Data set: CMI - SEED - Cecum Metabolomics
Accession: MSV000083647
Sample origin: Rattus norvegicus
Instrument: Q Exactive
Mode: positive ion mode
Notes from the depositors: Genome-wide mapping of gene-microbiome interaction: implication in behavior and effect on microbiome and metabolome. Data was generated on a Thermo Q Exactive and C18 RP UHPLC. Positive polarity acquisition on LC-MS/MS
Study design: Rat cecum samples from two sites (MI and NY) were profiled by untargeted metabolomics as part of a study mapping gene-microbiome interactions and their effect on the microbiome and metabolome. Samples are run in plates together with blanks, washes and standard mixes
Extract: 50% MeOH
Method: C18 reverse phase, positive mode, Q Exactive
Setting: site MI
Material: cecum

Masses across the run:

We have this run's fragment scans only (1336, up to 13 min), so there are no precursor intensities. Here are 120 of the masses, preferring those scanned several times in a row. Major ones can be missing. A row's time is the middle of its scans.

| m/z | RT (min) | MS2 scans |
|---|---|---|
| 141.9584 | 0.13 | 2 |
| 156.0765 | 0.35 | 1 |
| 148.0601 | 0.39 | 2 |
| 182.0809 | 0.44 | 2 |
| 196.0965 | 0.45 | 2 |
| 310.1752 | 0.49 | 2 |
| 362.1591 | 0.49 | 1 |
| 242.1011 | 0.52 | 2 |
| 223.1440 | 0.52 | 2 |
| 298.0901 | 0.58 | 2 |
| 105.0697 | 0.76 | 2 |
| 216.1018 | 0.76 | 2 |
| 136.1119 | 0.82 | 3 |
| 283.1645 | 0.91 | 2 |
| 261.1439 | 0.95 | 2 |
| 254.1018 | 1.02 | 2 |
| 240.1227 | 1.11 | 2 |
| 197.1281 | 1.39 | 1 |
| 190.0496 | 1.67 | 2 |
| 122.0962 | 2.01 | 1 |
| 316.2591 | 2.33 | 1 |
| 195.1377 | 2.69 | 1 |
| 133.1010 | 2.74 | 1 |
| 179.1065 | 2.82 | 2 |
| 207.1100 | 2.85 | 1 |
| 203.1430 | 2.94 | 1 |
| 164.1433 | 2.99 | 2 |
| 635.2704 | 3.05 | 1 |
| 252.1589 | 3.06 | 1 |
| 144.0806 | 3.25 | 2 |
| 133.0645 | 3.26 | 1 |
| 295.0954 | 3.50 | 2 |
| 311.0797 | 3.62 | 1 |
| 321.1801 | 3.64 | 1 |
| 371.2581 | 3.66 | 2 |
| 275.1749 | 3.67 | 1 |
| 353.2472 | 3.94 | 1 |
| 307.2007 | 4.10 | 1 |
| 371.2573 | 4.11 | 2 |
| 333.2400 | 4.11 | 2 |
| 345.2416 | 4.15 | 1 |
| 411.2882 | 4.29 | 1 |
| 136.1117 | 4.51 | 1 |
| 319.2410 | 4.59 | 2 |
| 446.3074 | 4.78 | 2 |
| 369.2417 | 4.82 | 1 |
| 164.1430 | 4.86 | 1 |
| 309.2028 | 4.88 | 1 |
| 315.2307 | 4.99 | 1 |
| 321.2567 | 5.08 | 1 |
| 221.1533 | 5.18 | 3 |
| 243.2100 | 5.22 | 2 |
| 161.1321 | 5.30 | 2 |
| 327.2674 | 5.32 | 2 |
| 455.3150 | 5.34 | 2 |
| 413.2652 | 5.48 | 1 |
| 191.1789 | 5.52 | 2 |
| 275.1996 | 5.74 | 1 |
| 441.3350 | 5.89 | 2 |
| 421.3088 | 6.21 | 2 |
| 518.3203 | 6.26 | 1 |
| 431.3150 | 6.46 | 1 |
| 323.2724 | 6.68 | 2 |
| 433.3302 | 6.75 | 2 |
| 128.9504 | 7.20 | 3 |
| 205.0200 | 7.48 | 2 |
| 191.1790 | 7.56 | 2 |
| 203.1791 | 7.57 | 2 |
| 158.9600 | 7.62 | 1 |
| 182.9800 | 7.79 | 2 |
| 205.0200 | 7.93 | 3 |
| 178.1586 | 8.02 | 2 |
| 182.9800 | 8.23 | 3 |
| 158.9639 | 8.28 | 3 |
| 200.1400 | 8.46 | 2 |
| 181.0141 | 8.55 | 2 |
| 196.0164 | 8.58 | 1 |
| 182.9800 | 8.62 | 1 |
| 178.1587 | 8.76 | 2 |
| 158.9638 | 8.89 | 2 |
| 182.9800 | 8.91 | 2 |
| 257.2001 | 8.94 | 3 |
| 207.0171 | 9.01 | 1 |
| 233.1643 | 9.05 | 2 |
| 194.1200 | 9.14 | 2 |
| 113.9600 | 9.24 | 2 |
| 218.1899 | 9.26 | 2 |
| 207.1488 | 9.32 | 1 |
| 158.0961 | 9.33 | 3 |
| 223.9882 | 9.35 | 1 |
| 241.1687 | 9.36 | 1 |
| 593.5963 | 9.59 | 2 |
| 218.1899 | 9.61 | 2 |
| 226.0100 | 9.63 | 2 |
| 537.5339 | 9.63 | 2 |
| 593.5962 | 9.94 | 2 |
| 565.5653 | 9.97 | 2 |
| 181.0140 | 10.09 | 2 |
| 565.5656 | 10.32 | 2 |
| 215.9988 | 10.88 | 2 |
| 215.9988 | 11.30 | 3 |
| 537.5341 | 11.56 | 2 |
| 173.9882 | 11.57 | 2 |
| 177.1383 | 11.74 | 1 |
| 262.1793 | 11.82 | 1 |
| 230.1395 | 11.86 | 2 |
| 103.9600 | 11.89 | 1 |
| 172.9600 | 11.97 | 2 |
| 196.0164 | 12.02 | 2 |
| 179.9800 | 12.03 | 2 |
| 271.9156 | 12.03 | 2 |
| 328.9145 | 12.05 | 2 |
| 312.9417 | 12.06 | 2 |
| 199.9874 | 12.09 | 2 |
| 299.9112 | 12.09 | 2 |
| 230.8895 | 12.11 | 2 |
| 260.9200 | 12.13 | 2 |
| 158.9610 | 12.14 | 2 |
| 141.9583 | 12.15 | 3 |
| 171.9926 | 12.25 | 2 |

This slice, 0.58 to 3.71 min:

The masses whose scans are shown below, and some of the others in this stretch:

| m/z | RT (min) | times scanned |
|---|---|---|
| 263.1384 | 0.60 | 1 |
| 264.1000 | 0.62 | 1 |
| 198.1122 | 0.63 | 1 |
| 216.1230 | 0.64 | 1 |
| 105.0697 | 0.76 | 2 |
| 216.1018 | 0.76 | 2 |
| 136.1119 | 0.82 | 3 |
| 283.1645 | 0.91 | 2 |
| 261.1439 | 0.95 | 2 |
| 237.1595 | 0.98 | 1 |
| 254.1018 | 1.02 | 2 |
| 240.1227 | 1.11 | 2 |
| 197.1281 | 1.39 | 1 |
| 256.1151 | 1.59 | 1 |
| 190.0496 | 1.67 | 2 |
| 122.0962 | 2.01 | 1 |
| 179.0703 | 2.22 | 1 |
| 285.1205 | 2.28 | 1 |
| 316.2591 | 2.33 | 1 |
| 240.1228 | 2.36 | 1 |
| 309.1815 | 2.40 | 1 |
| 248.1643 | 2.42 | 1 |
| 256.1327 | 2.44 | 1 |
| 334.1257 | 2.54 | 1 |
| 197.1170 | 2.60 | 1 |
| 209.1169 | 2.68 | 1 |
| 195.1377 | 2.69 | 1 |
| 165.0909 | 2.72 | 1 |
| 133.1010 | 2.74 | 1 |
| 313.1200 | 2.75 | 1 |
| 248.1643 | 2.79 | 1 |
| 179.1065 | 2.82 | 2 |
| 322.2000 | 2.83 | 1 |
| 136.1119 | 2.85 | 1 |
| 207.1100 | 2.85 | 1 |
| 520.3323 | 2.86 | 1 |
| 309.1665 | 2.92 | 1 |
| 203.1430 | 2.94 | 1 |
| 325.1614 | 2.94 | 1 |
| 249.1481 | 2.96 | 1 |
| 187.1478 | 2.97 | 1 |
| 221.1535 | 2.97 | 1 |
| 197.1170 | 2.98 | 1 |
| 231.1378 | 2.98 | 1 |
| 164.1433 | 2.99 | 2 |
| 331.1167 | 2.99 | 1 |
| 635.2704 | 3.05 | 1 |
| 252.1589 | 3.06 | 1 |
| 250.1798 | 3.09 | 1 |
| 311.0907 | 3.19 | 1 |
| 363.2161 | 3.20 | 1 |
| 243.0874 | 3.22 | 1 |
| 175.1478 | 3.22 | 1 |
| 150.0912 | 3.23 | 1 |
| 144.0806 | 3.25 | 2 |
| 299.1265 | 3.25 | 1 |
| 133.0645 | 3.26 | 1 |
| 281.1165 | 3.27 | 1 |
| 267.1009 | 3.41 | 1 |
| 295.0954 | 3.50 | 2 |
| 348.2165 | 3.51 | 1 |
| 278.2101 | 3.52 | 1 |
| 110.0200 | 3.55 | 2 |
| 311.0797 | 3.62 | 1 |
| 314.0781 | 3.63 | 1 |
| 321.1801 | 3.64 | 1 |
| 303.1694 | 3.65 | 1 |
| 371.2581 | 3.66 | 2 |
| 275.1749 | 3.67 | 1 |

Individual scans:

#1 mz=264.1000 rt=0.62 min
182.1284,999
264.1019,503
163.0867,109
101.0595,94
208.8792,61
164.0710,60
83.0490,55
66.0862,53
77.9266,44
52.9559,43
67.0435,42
Low-mass fragments fit 101.0595 C5H9O2+, 83.0490 C5H7O+. Tentative formulas, best first: C9H18N3O4S+ 0.19. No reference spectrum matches.

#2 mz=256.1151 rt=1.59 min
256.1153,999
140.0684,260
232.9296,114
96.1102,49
Tentatively Methyl pantothenate, COC(=O)CCNC(=O)C(O)C(C)(C)CO (C10H19NO5, [M+Na]+). Likely class: Carboxylic acids and derivatives. This ion alone may not settle the call.
Fragment ions: m/z 140.0684 C5H11NNaO2+; m/z 256.1153 C10H19NNaO5+ precursor

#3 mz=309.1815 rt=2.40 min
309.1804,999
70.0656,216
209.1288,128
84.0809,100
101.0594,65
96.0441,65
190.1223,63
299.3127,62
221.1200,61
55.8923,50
Ion formula probably C16H25N2O4+. A better scan would help confirm this.
Fragment ions: m/z 70.0656 C4H8N+; m/z 84.0809 C5H10N+; m/z 96.0441 C5H6NO+; m/z 101.0594 C5H9O2+; m/z 190.1223 C12H16NO+; m/z 209.1288 C11H17N2O2+; m/z 221.1200 C16H15N+•; m/z 309.1804 C16H25N2O4+ precursor

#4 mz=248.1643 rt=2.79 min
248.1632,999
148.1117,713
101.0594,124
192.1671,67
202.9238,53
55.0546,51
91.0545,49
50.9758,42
Ion formula C15H22NO2+; adduct and structure open.
Fragment ions: m/z 55.0546 C4H7+; m/z 91.0545 C7H7+; m/z 101.0594 C5H9O2+; m/z 148.1117 C10H14N+; m/z 248.1632 C15H22NO2+ precursor

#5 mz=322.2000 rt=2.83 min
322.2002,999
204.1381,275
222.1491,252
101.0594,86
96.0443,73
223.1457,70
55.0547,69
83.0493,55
Ion formula C18H28NO4+; adduct and structure open.
Fragment ions: m/z 55.0547 C4H7+; m/z 83.0493 C5H7O+; m/z 96.0443 C5H6NO+; m/z 101.0594 C5H9O2+; m/z 204.1381 C13H18NO+; m/z 222.1491 C13H20NO2+; m/z 322.2002 C18H28NO4+ precursor

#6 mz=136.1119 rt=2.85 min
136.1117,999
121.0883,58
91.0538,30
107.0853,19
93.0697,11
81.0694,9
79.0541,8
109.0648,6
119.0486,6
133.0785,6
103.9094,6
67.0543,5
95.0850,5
Ion formula C9H14N+; adduct and structure open.
Fragment ions: m/z 67.0543 C5H7+ loss of C4H7N; m/z 79.0541 C6H7+ loss of C3H7N; m/z 81.0694 C6H9+ loss of C3H5N; m/z 91.0538 C7H7+ loss of C2H7N; m/z 93.0697 C7H9+ loss of C2H5N; m/z 95.0850 C7H11+ loss of C2H3N; m/z 107.0853 C8H11+ loss of CH3N; m/z 121.0883 C8H11N+•; m/z 136.1117 C9H14N+ precursor

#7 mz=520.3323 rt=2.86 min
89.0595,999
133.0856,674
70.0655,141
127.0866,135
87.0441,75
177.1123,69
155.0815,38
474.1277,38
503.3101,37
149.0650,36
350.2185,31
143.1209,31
Ion formula probably C22H50NO12+.
Fragment ions: m/z 87.0441 C4H7O2+; m/z 89.0595 C4H9O2+; m/z 133.0856 C6H13O3+; m/z 177.1123 C8H17O4+

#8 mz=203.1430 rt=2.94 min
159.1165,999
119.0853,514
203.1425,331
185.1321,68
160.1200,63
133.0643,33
Ion formula C14H19O+; adduct and structure open. May be an in-source fragment.
Fragment ions: m/z 119.0853 C9H11+ loss of C5H8O; m/z 159.1165 C12H15+ loss of C2H4O; m/z 185.1321 C14H17+ loss of H2O; m/z 203.1425 C14H19O+ precursor

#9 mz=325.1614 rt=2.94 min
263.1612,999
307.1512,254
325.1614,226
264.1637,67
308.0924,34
Likely formula C15H26O6 ([M+Na]+, ion C15H26NaO6+).
Fragment ions: m/z 263.1612 C14H24NaO3+ loss of CH2O3; m/z 307.1512 C15H24NaO5+ loss of H2O; m/z 325.1614 C15H26NaO6+ precursor

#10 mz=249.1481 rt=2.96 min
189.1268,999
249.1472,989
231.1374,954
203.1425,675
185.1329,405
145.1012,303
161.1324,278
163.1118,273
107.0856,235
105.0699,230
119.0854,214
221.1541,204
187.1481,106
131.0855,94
Ion formula C15H21O3+; adduct and structure open. Likely class: Prenol lipids.
Fragment ions: m/z 105.0699 C8H9+; m/z 107.0856 C8H11+; m/z 119.0854 C9H11+; m/z 131.0855 C10H11+; m/z 145.1012 C11H13+; m/z 161.1324 C12H17+ loss of C3H4O3; m/z 163.1118 C11H15O+ loss of C4H6O2; m/z 185.1329 C14H17+ loss of CH2O2 + H2O; m/z 187.1481 C14H19+ loss of CH2O3; m/z 189.1268 C13H17O+ loss of C2H4O2; m/z 203.1425 C14H19O+ loss of CH2O2; m/z 221.1541 C14H21O2+ loss of CO; m/z 231.1374 C15H19O2+ loss of H2O; m/z 249.1472 C15H21O3+ precursor

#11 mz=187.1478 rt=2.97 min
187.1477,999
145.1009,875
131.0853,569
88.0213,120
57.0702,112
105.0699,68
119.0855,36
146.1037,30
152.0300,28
Ion formula C14H19+; adduct and structure open.
Fragment ions: m/z 57.0702 C4H9+; m/z 105.0699 C8H9+ loss of C6H10; m/z 119.0855 C9H11+ loss of C5H8; m/z 131.0853 C10H11+ loss of C4H8; m/z 145.1009 C11H13+ loss of C3H6; m/z 187.1477 C14H19+ precursor

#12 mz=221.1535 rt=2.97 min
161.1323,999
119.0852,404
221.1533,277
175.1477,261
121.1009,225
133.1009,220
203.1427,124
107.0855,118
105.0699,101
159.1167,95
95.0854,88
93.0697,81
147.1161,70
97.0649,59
Ion formula C14H21O2+; adduct and structure open.
Fragment ions: m/z 93.0697 C7H9+; m/z 95.0854 C7H11+; m/z 97.0649 C6H9O+; m/z 105.0699 C8H9+; m/z 107.0855 C8H11+; m/z 119.0852 C9H11+; m/z 121.1009 C9H13+; m/z 133.1009 C10H13+ loss of C4H8O2; m/z 147.1161 C11H15+ loss of C3H6O2; m/z 159.1167 C12H15+ loss of C2H6O2; m/z 161.1323 C12H17+ loss of C2H4O2; m/z 175.1477 C13H19+ loss of CH2O2; m/z 203.1427 C14H19O+ loss of H2O; m/z 221.1533 C14H21O2+ precursor

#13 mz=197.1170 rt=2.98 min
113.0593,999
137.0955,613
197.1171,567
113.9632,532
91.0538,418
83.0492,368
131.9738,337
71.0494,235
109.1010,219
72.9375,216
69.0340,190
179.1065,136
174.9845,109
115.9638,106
Ion formula C11H17O3+; adduct and structure open.
Fragment ions: m/z 69.0340 C4H5O+; m/z 71.0494 C4H7O+; m/z 83.0492 C5H7O+; m/z 91.0538 C7H7+; m/z 109.1010 C8H13+ loss of C3H4O3; m/z 113.0593 C6H9O2+ loss of C5H8O; m/z 137.0955 C9H13O+ loss of C2H4O2; m/z 179.1065 C11H15O2+ loss of H2O; m/z 197.1171 C11H17O3+ precursor

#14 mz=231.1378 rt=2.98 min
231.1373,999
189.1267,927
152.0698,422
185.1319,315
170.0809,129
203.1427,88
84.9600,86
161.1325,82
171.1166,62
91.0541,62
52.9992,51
Ion formula C15H19O2+; adduct and structure open.
Fragment ions: m/z 91.0541 C7H7+; m/z 161.1325 C12H17+ loss of C3H2O2; m/z 171.1166 C13H15+ loss of C2H4O2; m/z 185.1319 C14H17+ loss of CH2O2; m/z 189.1267 C13H17O+ loss of C2H2O; m/z 203.1427 C14H19O+ loss of CO; m/z 231.1373 C15H19O2+ precursor

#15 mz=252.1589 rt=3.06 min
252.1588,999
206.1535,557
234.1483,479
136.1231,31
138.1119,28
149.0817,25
Likely formula C14H21NO3 ([M+H]+, ion C14H22NO3+).
Structure candidates for C14H21NO3 [M+H]+, most likely first: CC(C)CC(NCCc1ccc(O)cc1)C(=O)O: 10%; 8-(5-hydroxy-6-methyl-2-pyridinyl)octanoic acid, Cc1nc(CCCCCCCC(=O)O)ccc1O: 6%; 2-[(2-hydroxy-2-phenylethyl)amino]-4-methylpentanoic acid, CC(C)CC(NCC(O)c1ccccc1)C(=O)O: 5%; other: 79%
Fragment ions: m/z 206.1535 C13H20NO+ loss of CH2O2; m/z 234.1483 C14H20NO2+ loss of H2O; m/z 252.1588 C14H22NO3+ precursor

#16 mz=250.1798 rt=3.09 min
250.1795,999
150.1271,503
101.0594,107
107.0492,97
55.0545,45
Ion formula C15H24NO2+; adduct and structure open.
Fragment ions: m/z 55.0545 C4H7+; m/z 101.0594 C5H9O2+; m/z 107.0492 C7H7O+; m/z 150.1271 C10H16N+; m/z 250.1795 C15H24NO2+ precursor

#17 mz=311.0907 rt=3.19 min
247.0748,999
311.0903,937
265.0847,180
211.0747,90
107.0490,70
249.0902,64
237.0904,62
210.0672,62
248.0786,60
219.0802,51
Likely formula C18H14O5 ([M+H]+, ion C18H15O5+).
Fragment ions: m/z 107.0490 C7H7O+; m/z 211.0747 C14H11O2+; m/z 219.0802 C16H11O+ loss of C2H4O4; m/z 237.0904 C16H13O2+ loss of C2H2O3; m/z 247.0748 C17H11O2+ loss of CH2O2 + H2O; m/z 249.0902 C17H13O2+ loss of CH2O3; m/z 265.0847 C17H13O3+ loss of CH2O2; m/z 311.0903 C18H15O5+ precursor

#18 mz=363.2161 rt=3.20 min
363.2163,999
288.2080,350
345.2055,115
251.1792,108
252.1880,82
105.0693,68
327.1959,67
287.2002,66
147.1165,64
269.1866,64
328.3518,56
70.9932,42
Likely formula C21H30O5 ([M+H]+, ion C21H31O5+). Likely class: Steroids and steroid derivatives.
Structure candidates for C21H30O5 [M+H]+, most likely first: 17,21-dihydroxy-5beta-pregnane-3,11,20-trione, CC12CCC(=O)CC1CCC1C2C(=O)CC2(C)C1CCC2(O)C(=O)CO: 37%; CC12CCC3C(CCC4=CC(=O)CC(O)C43C)C1CCC2C(=O)C(O)O: 6%; other: 57%
Fragment ions: m/z 105.0693 C8H9+; m/z 147.1165 C11H15+; m/z 251.1792 C19H23+; m/z 287.2002 C19H27O2+ loss of C2H4O3; m/z 288.2080 C19H28O2+•; m/z 327.1959 C21H27O3+ loss of 2 H2O; m/z 345.2055 C21H29O4+ loss of H2O; m/z 363.2163 C21H31O5+ precursor

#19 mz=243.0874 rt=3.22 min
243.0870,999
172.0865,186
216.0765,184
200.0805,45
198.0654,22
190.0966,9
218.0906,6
C12H10N4O2, seen as [M+H]+. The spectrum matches lumichrome, Cc1cc2nc3[nH]c(=O)[nH]c(=O)c3nc2cc1C (MSI level 2).
Fragment ions: m/z 172.0865 C10H10N3+ loss of C2HNO2; m/z 198.0654 C11H8N3O+ loss of CH3NO; m/z 200.0805 C11H10N3O+ loss of HNCO; m/z 216.0765 C11H10N3O2+ loss of HCN; m/z 243.0870 C12H11N4O2+ precursor

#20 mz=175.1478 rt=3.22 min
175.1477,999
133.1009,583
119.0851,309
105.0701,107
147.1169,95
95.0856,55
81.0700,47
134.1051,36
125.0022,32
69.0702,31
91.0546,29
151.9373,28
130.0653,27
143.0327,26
Ion formula C13H19+; adduct and structure open.
Structure candidates for C13H20O [M+H-H2O]+, most likely first: 2,5,5-trimethyl-1,3,6,7-tetrahydronaphthalen-2-ol, CC1(O)CC=C2C(=CCCC2(C)C)C1: 12%; CC1=CC2=CC(O)CC(C)(C)C2CC1 (in silico): 3%; other: 85%
Fragment ions: m/z 69.0702 C5H9+; m/z 81.0700 C6H9+ loss of C7H10; m/z 91.0546 C7H7+ loss of C6H12; m/z 95.0856 C7H11+ loss of C6H8; m/z 105.0701 C8H9+ loss of C5H10; m/z 119.0851 C9H11+ loss of C4H8; m/z 133.1009 C10H13+ loss of C3H6; m/z 147.1169 C11H15+ loss of C2H4; m/z 175.1477 C13H19+ precursor

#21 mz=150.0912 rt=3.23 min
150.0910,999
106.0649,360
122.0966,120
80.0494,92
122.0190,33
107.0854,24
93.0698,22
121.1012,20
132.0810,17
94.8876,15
Ion formula C9H12NO+; adduct and structure open.
Fragment ions: m/z 80.0494 C5H6N+ loss of C4H6O; m/z 93.0698 C7H9+ loss of C2H3NO; m/z 106.0649 C7H8N+ loss of C2H4O; m/z 107.0854 C8H11+ loss of HNCO; m/z 122.0966 C8H12N+ loss of CO; m/z 132.0810 C9H10N+ loss of H2O; m/z 150.0910 C9H12NO+ precursor

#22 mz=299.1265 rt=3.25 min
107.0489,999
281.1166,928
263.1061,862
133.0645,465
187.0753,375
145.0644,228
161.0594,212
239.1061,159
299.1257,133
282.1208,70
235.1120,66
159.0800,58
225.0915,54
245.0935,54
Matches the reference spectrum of Enterolactone. Formula C18H18O4, ion [M+H]+, structure c1(O)cccc(CC2C(=O)OCC2Cc2cccc(O)c2)c1. Isomers are not excluded.
Fragment ions: m/z 107.0489 C7H7O+ from *Cc1cccc(O)c1; m/z 133.0645 C9H9O+; m/z 145.0644 C10H9O+; m/z 159.0800 C11H11O+; m/z 161.0594 C10H9O2+; m/z 187.0753 C12H11O2+; m/z 235.1120 C17H15O+ loss of CH2O2 + H2O; m/z 239.1061 C16H15O2+ loss of C2H4O2; m/z 263.1061 C18H15O2+ loss of 2 H2O; m/z 281.1166 C18H17O3+ loss of H2O; m/z 299.1257 C18H19O4+ precursor

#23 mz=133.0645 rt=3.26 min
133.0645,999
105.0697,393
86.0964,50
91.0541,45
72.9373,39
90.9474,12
Formula only (level 4): ion C9H9O+; adduct uncertain.
Fragment ions: m/z 91.0541 C7H7+ loss of C2H2O; m/z 105.0697 C8H9+ loss of CO; m/z 133.0645 C9H9O+ precursor

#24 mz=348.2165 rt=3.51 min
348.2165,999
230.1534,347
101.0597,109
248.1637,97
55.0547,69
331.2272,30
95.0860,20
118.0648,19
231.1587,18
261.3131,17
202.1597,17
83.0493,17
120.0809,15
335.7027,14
Ion formula probably C20H30NO4+.
Fragment ions: m/z 55.0547 C4H7+; m/z 83.0493 C5H7O+; m/z 95.0860 C7H11+; m/z 101.0597 C5H9O2+; m/z 118.0648 C8H8N+; m/z 120.0809 C8H10N+; m/z 230.1534 C15H20NO+; m/z 248.1637 C15H22NO2+; m/z 348.2165 C20H30NO4+ precursor

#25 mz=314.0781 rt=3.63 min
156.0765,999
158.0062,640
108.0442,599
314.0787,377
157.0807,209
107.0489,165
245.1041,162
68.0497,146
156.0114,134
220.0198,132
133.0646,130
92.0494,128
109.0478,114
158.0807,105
Low-mass fragments fit 158.0807 C7H12NO3+, 156.0765 C6H10N3O2+, 108.0442 C6H6NO+, 107.0489 C7H7O+, 92.0494 C6H6N+, 68.0497 C4H6N+. No formula scored well. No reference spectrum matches.

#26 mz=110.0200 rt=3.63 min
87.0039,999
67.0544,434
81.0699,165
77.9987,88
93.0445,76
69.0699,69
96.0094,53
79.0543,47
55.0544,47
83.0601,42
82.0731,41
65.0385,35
No formula scored well. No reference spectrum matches.

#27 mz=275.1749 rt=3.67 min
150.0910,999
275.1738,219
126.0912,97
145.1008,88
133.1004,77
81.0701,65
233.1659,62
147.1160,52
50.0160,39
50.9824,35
Ion formula probably C16H23N2O2+.
Fragment ions: m/z 81.0701 C6H9+; m/z 126.0912 C7H12NO+; m/z 133.1004 C10H13+; m/z 145.1008 C11H13+; m/z 147.1160 C11H15+; m/z 150.0910 C9H12NO+; m/z 275.1738 C16H23N2O2+ precursor

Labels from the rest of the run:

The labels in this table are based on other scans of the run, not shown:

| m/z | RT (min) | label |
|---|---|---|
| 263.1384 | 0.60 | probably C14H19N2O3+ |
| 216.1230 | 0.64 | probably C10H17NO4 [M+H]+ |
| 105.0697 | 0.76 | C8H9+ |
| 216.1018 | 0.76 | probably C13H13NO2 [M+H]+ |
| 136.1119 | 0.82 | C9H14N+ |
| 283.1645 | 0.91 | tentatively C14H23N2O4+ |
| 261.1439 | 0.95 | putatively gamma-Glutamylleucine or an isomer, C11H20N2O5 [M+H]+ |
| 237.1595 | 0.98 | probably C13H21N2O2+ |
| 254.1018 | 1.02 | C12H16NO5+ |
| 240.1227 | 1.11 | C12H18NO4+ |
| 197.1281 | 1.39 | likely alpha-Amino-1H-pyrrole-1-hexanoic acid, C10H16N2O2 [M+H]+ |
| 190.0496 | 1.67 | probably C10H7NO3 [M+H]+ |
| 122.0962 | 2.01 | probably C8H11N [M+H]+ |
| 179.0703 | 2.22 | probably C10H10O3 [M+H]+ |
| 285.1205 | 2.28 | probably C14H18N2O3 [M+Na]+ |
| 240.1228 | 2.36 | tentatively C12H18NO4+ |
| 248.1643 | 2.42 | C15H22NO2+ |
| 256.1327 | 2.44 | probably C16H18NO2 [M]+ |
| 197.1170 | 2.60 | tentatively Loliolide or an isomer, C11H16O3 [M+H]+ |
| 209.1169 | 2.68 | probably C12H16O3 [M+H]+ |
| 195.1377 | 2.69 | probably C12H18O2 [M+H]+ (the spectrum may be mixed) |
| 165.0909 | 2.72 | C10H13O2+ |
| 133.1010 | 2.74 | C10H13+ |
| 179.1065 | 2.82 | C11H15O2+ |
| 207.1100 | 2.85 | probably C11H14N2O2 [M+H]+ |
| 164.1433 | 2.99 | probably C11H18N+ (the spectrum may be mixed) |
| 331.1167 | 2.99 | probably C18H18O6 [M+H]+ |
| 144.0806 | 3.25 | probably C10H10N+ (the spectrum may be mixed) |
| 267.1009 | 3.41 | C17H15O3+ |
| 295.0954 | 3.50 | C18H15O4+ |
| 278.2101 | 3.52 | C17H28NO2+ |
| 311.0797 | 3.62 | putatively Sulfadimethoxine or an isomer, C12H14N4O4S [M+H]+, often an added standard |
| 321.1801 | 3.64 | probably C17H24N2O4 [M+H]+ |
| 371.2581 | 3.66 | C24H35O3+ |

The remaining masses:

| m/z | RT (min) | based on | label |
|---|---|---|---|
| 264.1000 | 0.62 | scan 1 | no label |
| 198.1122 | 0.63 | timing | probably [M+H-H2O]+ of the molecule that gives 216.1230 (C10H17NO4) |
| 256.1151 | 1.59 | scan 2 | tentatively Methyl pantothenate, C10H19NO5 [M+Na]+ |
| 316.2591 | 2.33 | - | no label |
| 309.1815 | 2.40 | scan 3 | tentatively C16H25N2O4+ |
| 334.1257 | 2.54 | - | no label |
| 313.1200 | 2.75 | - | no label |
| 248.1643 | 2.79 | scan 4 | C15H22NO2+ |
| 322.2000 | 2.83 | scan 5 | C18H28NO4+ |
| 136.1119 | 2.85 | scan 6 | C9H14N+ |
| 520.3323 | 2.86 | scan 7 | tentatively C22H50NO12+ |
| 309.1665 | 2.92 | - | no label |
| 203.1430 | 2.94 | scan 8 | C14H19O+ |
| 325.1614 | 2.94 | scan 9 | probably C15H26O6 [M+Na]+ |
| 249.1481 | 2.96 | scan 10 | C15H21O3+ |
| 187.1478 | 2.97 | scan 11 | C14H19+ |
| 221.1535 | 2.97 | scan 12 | C14H21O2+ |
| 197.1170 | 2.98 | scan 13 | C11H17O3+ |
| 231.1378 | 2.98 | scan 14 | C15H19O2+ |
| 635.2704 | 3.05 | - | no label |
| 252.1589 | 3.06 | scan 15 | probably C14H21NO3 [M+H]+ |
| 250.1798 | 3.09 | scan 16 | C15H24NO2+ |
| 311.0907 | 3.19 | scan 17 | probably C18H14O5 [M+H]+ |
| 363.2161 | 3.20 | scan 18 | probably C21H30O5 [M+H]+ |
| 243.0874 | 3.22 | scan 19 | putatively lumichrome, C12H10N4O2 [M+H]+ |
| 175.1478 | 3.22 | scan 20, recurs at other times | C13H19+ (perhaps background, or a peak's tail) |
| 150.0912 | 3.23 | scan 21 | C9H12NO+ |
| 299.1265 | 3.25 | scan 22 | putatively Enterolactone, C18H18O4 [M+H]+ |
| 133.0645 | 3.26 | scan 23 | C9H9O+ |
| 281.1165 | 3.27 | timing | probably [M+H-H2O]+ of the molecule that gives 299.1265 (putatively Enterolactone) |
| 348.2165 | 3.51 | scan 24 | tentatively C20H30NO4+ |
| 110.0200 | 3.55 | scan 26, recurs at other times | no label (perhaps background, or a peak's tail) |
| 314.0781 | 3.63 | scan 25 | no label |
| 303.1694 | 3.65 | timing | probably [M+H-H2O]+ of the molecule that gives 321.1801 (C17H24N2O4) |
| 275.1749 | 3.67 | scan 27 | tentatively C16H23N2O2+ |

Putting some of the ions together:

- At 0.64 min, 2 masses probably come from one molecule, C10H17NO4: 216.1230 [M+H]+ and 198.1122 [M+H-H2O]+.
- At 3.25 min, 2 masses probably come from one molecule, putatively Enterolactone (C18H18O4): 299.1265 [M+H]+ and 281.1165 [M+H-H2O]+.
- At 3.64 min, 2 masses probably come from one molecule, C17H24N2O4: 321.1801 [M+H]+ and 303.1694 [M+H-H2O]+.